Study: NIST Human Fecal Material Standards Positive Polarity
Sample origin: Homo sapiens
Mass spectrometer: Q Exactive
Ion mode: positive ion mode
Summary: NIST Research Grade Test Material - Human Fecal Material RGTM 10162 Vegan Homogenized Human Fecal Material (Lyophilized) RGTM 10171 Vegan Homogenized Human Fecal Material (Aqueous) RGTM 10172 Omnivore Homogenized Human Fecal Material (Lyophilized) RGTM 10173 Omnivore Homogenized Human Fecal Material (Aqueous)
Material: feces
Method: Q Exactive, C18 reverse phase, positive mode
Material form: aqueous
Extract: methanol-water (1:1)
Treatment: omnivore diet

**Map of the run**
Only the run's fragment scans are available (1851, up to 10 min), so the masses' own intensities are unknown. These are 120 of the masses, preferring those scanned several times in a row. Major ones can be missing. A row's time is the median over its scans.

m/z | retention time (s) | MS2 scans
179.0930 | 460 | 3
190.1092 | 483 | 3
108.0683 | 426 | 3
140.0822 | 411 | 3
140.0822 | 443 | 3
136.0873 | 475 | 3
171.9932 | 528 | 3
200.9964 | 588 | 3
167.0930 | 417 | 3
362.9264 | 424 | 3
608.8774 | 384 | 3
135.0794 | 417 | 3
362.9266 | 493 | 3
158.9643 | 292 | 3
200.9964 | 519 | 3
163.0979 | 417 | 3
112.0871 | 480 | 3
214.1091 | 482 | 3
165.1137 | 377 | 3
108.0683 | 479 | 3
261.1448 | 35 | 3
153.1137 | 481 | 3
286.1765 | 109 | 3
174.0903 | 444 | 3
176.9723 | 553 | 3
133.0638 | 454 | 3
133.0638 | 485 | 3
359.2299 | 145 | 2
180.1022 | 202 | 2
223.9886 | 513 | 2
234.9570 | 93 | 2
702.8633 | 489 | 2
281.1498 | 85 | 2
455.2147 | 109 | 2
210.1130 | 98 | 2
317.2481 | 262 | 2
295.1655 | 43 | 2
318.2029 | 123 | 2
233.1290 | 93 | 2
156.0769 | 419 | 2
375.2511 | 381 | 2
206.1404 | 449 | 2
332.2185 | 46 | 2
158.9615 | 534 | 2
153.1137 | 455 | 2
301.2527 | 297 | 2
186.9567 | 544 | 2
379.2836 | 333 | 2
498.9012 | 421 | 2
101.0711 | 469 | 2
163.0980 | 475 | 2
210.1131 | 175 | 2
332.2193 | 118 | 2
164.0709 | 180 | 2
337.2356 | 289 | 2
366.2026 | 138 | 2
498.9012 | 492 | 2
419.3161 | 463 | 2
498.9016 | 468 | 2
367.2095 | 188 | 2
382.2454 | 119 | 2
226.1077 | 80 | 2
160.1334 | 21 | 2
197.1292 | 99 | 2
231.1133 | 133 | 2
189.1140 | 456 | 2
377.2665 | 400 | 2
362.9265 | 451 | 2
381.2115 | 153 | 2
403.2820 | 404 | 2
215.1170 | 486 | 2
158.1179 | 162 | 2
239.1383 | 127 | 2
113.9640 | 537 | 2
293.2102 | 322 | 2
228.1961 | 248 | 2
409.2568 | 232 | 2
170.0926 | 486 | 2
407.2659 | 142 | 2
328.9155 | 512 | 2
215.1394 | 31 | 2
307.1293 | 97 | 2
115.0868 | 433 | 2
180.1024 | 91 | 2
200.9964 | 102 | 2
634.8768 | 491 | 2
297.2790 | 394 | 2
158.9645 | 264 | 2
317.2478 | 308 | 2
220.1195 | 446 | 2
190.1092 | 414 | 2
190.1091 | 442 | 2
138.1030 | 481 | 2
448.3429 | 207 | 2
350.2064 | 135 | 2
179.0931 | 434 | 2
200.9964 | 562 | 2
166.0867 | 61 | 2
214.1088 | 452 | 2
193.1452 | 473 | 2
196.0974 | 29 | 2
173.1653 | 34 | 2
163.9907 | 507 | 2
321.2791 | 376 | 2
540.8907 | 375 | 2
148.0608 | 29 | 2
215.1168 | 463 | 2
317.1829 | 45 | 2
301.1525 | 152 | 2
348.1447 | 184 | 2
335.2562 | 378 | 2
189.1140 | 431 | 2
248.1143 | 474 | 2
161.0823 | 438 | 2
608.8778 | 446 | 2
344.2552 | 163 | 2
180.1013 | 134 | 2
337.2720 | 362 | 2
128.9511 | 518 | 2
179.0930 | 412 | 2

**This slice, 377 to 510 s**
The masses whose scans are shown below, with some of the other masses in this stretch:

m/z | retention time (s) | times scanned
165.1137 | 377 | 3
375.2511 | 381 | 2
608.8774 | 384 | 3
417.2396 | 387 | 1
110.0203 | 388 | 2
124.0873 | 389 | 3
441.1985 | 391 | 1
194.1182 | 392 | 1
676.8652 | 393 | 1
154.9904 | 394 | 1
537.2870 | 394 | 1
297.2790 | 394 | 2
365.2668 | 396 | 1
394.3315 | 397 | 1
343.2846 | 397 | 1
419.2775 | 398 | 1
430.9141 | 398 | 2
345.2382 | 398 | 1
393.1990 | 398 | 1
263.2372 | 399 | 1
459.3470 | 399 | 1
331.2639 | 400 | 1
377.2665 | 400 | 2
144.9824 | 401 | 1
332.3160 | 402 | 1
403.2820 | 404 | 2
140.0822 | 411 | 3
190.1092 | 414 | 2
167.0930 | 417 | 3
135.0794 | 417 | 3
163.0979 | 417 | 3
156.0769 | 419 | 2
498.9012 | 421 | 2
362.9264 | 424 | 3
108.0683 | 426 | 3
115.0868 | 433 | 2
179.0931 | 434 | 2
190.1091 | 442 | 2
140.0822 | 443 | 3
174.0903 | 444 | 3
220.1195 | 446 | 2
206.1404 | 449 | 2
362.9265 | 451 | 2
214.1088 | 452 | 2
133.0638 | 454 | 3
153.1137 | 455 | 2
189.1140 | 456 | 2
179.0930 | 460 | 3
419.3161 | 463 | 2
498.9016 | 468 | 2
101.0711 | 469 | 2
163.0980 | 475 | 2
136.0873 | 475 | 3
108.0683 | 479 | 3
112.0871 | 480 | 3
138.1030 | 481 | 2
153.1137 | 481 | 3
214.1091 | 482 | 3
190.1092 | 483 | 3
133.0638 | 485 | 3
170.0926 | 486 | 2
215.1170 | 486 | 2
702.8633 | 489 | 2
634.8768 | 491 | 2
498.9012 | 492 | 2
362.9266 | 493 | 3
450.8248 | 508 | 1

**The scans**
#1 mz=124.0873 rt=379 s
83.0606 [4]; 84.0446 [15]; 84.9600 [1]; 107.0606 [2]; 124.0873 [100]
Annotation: C6H10N3+; most likely C6H9N3 as [M+H]+. No structure assigned.

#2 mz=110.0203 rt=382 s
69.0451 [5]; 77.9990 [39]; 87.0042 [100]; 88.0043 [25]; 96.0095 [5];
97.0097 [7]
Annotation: Reads as inorganic or metal-containing ion. (p = 0.91)

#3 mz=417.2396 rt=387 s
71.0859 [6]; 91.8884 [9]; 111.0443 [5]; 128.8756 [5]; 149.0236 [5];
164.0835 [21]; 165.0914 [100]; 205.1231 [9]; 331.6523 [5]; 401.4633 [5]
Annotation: By mass alone: 71.0859 C5H11+. Candidate ion formulas, none certain: C23H33N2O5+ 0.27; C21H38O6P+ 0.10.

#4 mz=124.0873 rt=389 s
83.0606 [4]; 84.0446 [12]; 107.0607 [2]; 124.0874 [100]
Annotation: Composition C6H10N3+; not identified further.

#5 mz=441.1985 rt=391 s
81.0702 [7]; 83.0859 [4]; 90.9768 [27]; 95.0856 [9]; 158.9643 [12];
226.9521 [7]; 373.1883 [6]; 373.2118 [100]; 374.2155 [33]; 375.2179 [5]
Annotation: By mass alone: 95.0856 C7H11+, 81.0702 C6H9+.

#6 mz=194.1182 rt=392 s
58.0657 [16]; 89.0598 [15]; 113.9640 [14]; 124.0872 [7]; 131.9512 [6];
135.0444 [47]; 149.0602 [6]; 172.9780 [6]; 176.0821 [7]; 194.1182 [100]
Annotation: C11H16NO2+; most likely C11H15NO2 as [M+H]+. No structure assigned. This scan alone may not settle the call. (p = 0.73).
Peak formulas, by exact mass:
58.0657 C3H8N+
135.0444 C8H7O2+ (C3H9N lost)
149.0602 C9H9O2+ (C2H7N lost)
194.1182 C11H16NO2+ precursor
Chance of each structure for C11H15NO2 [M+H]+:
0.08 Butyl 4-aminobenzoate, CCCCOC(=O)c1ccc(N)cc1
0.03 CNC(C)Cc1cccc(C(=O)O)c1 (in silico)
0.03 1,3-Benzodioxolylbutanamine, CCC(N)Cc1ccc2c(c1)OCO2
0.86 other

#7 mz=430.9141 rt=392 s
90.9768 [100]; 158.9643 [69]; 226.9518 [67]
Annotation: Reads as salt cluster ion. (p = 0.84)

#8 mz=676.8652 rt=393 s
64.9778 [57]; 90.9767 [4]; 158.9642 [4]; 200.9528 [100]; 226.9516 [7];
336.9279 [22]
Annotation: Reads as inorganic or metal-containing ion. (p = 0.80)

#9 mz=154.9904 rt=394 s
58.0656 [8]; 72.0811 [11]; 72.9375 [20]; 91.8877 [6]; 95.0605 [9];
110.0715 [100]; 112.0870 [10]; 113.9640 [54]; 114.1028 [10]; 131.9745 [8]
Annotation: Likely iron adduct ion: FeC4H7N2O+. This scan alone may not settle the call. (p = 0.93)

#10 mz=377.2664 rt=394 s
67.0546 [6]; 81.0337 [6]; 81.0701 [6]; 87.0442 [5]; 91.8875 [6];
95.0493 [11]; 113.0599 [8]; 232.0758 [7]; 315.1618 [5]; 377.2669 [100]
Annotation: C21H38NaO4+; most likely C21H38O4 as [M+Na]+. No structure assigned. This scan alone may not settle the call. (p = 0.78).
Peak formulas, by exact mass:
67.0546 C5H7+
81.0337 C5H5O+
81.0701 C6H9+
87.0442 C4H7O2+
95.0493 C6H7O+
113.0599 C6H9O2+
377.2669 C21H38NaO4+ precursor

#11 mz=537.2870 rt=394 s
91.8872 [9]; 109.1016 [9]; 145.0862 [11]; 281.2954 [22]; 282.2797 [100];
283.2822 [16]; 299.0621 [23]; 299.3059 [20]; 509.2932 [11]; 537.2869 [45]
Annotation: Mass differences fit CO to 509.2932. By mass alone: 145.0862 C7H13O3+, 109.1016 C8H13+.

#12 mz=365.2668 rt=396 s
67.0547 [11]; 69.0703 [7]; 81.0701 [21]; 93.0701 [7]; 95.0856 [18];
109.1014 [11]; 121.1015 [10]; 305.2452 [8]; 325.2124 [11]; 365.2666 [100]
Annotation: C20H38NaO4+; most likely C20H38O4 as [M+Na]+. No structure assigned. (p = 0.88). Likely class: Fatty Acyls.
Peak formulas, by exact mass:
67.0547 C5H7+
69.0703 C5H9+
81.0701 C6H9+
93.0701 C7H9+
95.0856 C7H11+
109.1014 C8H13+
121.1015 C9H13+
305.2452 C18H34NaO2+ (C2H4O2 lost)
365.2666 C20H38NaO4+ precursor
Chance of each structure for C20H38O4 [M+Na]+:
0.13 12-acetyloxyoctadecanoic acid, CCCCCCC(CCCCCCCCCCC(=O)O)OC(C)=O
0.08 9-acetyloxyoctadecanoic acid, CCCCCCCCCC(CCCCCCCC(=O)O)OC(C)=O
0.05 8-acetyloxyoctadecanoic acid, CCCCCCCCCCC(CCCCCCC(=O)O)OC(C)=O
0.05 10-acetyloxyoctadecanoic acid, CCCCCCCCC(CCCCCCCCC(=O)O)OC(C)=O
0.69 other

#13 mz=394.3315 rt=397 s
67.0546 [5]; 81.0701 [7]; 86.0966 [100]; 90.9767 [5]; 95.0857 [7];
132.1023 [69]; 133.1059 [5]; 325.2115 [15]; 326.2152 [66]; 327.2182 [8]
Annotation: Likely the lipid FA 18:2 amide of leucine (C24H43NO3, [M+H]+). (p = 0.71).
Peak formulas, by exact mass:
67.0546 C5H7+
81.0701 C6H9+
86.0966 C5H12N+
95.0857 C7H11+
132.1023 C6H14NO2+

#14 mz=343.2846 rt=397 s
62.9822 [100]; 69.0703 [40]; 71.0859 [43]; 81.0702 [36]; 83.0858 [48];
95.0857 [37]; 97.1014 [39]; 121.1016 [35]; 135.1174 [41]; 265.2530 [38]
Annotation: Comes out with scan 12, and together they fit one molecule, C20H38O4, as [M+Na]+ there and [M+H]+ here. The ion is then C20H39O4+.
Peak formulas, by exact mass:
69.0703 C5H9+
71.0859 C5H11+
81.0702 C6H9+
83.0858 C6H11+
95.0857 C7H11+
97.1014 C7H13+
121.1016 C9H13+
135.1174 C10H15+
265.2530 C18H33O+ (C2H6O3 lost)

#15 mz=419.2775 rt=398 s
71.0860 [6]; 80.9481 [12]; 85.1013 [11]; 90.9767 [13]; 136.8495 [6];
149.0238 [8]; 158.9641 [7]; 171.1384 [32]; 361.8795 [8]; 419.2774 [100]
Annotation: Ion formula probably C23H40NaO5+. This scan alone may not settle the call.

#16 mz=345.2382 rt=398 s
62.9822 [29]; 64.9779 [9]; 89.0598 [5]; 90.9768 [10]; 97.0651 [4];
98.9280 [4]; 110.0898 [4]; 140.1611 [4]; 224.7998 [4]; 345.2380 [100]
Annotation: By mass alone: 97.0651 C6H9O+, 89.0598 C4H9O2+.

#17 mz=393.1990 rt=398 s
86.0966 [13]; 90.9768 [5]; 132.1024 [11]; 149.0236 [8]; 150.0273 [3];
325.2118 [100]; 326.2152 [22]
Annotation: By mass alone: 132.1024 C6H14NO2+, 86.0966 C5H12N+.

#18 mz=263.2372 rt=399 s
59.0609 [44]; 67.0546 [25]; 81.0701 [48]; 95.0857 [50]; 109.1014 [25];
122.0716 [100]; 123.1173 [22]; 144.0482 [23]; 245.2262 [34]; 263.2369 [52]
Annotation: Composition C18H31O+; not identified further. (p = 1.00).
Peak formulas, by exact mass:
67.0546 C5H7+
81.0701 C6H9+
95.0857 C7H11+
109.1014 C8H13+
123.1173 C9H15+
245.2262 C18H29+ (H2O lost)
263.2369 C18H31O+ precursor

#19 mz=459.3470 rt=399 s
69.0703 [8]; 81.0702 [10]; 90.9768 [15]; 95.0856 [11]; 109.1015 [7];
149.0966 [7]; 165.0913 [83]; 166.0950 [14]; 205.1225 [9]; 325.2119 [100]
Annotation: Ion formula probably C29H47O4+. The call may need more than this one scan. Much of the strong signal is not assigned to this ion.

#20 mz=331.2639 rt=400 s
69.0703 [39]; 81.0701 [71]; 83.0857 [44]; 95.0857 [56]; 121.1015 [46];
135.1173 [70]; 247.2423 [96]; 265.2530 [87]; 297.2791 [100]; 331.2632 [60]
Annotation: Composition C22H35O2+; not identified further. (p = 1.00).
Peak formulas, by exact mass:
69.0703 C5H9+
81.0701 C6H9+
83.0857 C6H11+
95.0857 C7H11+
121.1015 C9H13+
135.1173 C10H15+
247.2423 C18H31+ (C4H4O2 lost)
265.2530 C18H33O+ (C4H2O lost)
331.2632 C22H35O2+ precursor

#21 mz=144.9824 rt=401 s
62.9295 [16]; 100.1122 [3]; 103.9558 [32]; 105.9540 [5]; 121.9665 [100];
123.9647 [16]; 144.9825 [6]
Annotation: Reads as inorganic or metal-containing ion. (p = 0.80)

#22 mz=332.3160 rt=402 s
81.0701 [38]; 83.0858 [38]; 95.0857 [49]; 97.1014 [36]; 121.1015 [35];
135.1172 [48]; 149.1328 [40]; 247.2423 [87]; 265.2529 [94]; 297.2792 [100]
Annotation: C19H42NO3+; most likely C19H38O3 as [M+NH4]+. No structure assigned. (p = 0.97).
Peak formulas, by exact mass:
81.0701 C6H9+
83.0858 C6H11+
95.0857 C7H11+
97.1014 C7H13+
121.1015 C9H13+
135.1172 C10H15+
149.1328 C11H17+
247.2423 C18H31+
265.2529 C18H33O+
297.2792 C19H37O2+ (H2O + NH3 lost)
Chance of each structure for C19H38O3 [M+NH4]+:
0.14 Methyl 12-hydroxyoctadecanoate, CCCCCCC(O)CCCCCCCCCCC(=O)OC
0.10 methyl 10-hydroxyoctadecanoate, CCCCCCCCC(O)CCCCCCCCC(=O)OC
0.08 methyl (9R)-9-hydroxyoctadecanoate, CCCCCCCCCC(O)CCCCCCCC(=O)OC
0.07 methyl 11-hydroxyoctadecanoate, CCCCCCCC(O)CCCCCCCCCC(=O)OC
0.03 methyl 13-hydroxyoctadecanoate, CCCCCC(O)CCCCCCCCCCCC(=O)OC
0.58 other

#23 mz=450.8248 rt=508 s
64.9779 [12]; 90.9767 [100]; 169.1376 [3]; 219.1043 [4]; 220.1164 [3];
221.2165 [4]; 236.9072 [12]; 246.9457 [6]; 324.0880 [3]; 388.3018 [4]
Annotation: Reads as inorganic or metal-containing ion. (p = 0.80)

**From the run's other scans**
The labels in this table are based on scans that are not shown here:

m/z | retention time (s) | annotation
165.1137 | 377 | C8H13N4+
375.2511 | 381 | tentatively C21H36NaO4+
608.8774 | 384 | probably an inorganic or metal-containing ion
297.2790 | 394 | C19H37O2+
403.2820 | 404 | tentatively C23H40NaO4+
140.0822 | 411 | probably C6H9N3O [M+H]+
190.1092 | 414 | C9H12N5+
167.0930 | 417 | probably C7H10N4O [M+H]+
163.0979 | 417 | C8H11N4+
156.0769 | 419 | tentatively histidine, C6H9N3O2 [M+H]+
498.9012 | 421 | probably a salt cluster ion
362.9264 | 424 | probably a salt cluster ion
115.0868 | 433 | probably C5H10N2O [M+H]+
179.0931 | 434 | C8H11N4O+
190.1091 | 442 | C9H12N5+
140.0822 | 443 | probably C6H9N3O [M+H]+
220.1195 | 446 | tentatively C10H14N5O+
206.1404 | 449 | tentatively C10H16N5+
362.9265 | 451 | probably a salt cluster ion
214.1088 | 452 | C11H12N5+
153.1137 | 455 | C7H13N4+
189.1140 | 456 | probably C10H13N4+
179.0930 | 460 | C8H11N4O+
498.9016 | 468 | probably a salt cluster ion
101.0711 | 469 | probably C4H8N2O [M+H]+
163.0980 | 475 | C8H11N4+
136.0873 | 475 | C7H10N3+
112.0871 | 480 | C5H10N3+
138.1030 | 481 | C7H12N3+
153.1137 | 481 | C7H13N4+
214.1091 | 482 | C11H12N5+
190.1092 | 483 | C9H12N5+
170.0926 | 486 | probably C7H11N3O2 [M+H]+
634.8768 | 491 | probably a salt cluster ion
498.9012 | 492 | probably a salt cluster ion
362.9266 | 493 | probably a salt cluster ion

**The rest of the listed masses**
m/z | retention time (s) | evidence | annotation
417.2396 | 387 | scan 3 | unknown
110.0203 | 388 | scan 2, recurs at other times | probably an inorganic or metal-containing ion (perhaps background, or a peak's tail)
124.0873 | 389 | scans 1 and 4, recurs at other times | probably C6H9N3 [M+H]+ (perhaps background, or a peak's tail)
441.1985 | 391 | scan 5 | unknown
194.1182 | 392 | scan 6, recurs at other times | probably C11H15NO2 [M+H]+ (perhaps background, or a peak's tail)
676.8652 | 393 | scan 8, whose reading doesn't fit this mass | unknown
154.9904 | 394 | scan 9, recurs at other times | probably an iron adduct ion (perhaps background, or a peak's tail)
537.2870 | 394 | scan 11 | unknown
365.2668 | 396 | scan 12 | probably C20H38O4 [M+Na]+
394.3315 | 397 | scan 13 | likely FA 18:2 amide of leucine, C24H43NO3 [M+H]+
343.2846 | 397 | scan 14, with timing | probably [M+H]+ of the molecule that gives 365.2668 (C20H38O4)
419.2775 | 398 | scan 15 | tentatively C23H40NaO5+
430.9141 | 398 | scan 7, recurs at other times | probably a salt cluster ion (perhaps background, or a peak's tail)
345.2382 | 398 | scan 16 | unknown
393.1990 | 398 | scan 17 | unknown
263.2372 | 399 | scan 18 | C18H31O+
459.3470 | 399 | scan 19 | tentatively C29H47O4+ (the spectrum may be mixed)
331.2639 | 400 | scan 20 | C22H35O2+
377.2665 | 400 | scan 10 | probably C21H38O4 [M+Na]+
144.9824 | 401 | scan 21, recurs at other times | probably an inorganic or metal-containing ion (perhaps background, or a peak's tail)
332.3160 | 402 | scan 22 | probably C19H38O3 [M+NH4]+
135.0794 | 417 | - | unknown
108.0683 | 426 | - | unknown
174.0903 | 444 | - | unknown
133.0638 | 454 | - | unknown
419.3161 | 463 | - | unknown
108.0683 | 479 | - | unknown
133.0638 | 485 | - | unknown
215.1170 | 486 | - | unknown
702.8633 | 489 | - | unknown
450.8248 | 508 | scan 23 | probably an inorganic or metal-containing ion

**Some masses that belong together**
- At 396 s, 2 masses probably come from one molecule, C20H38O4: 365.2668 [M+Na]+ and 343.2846 [M+H]+.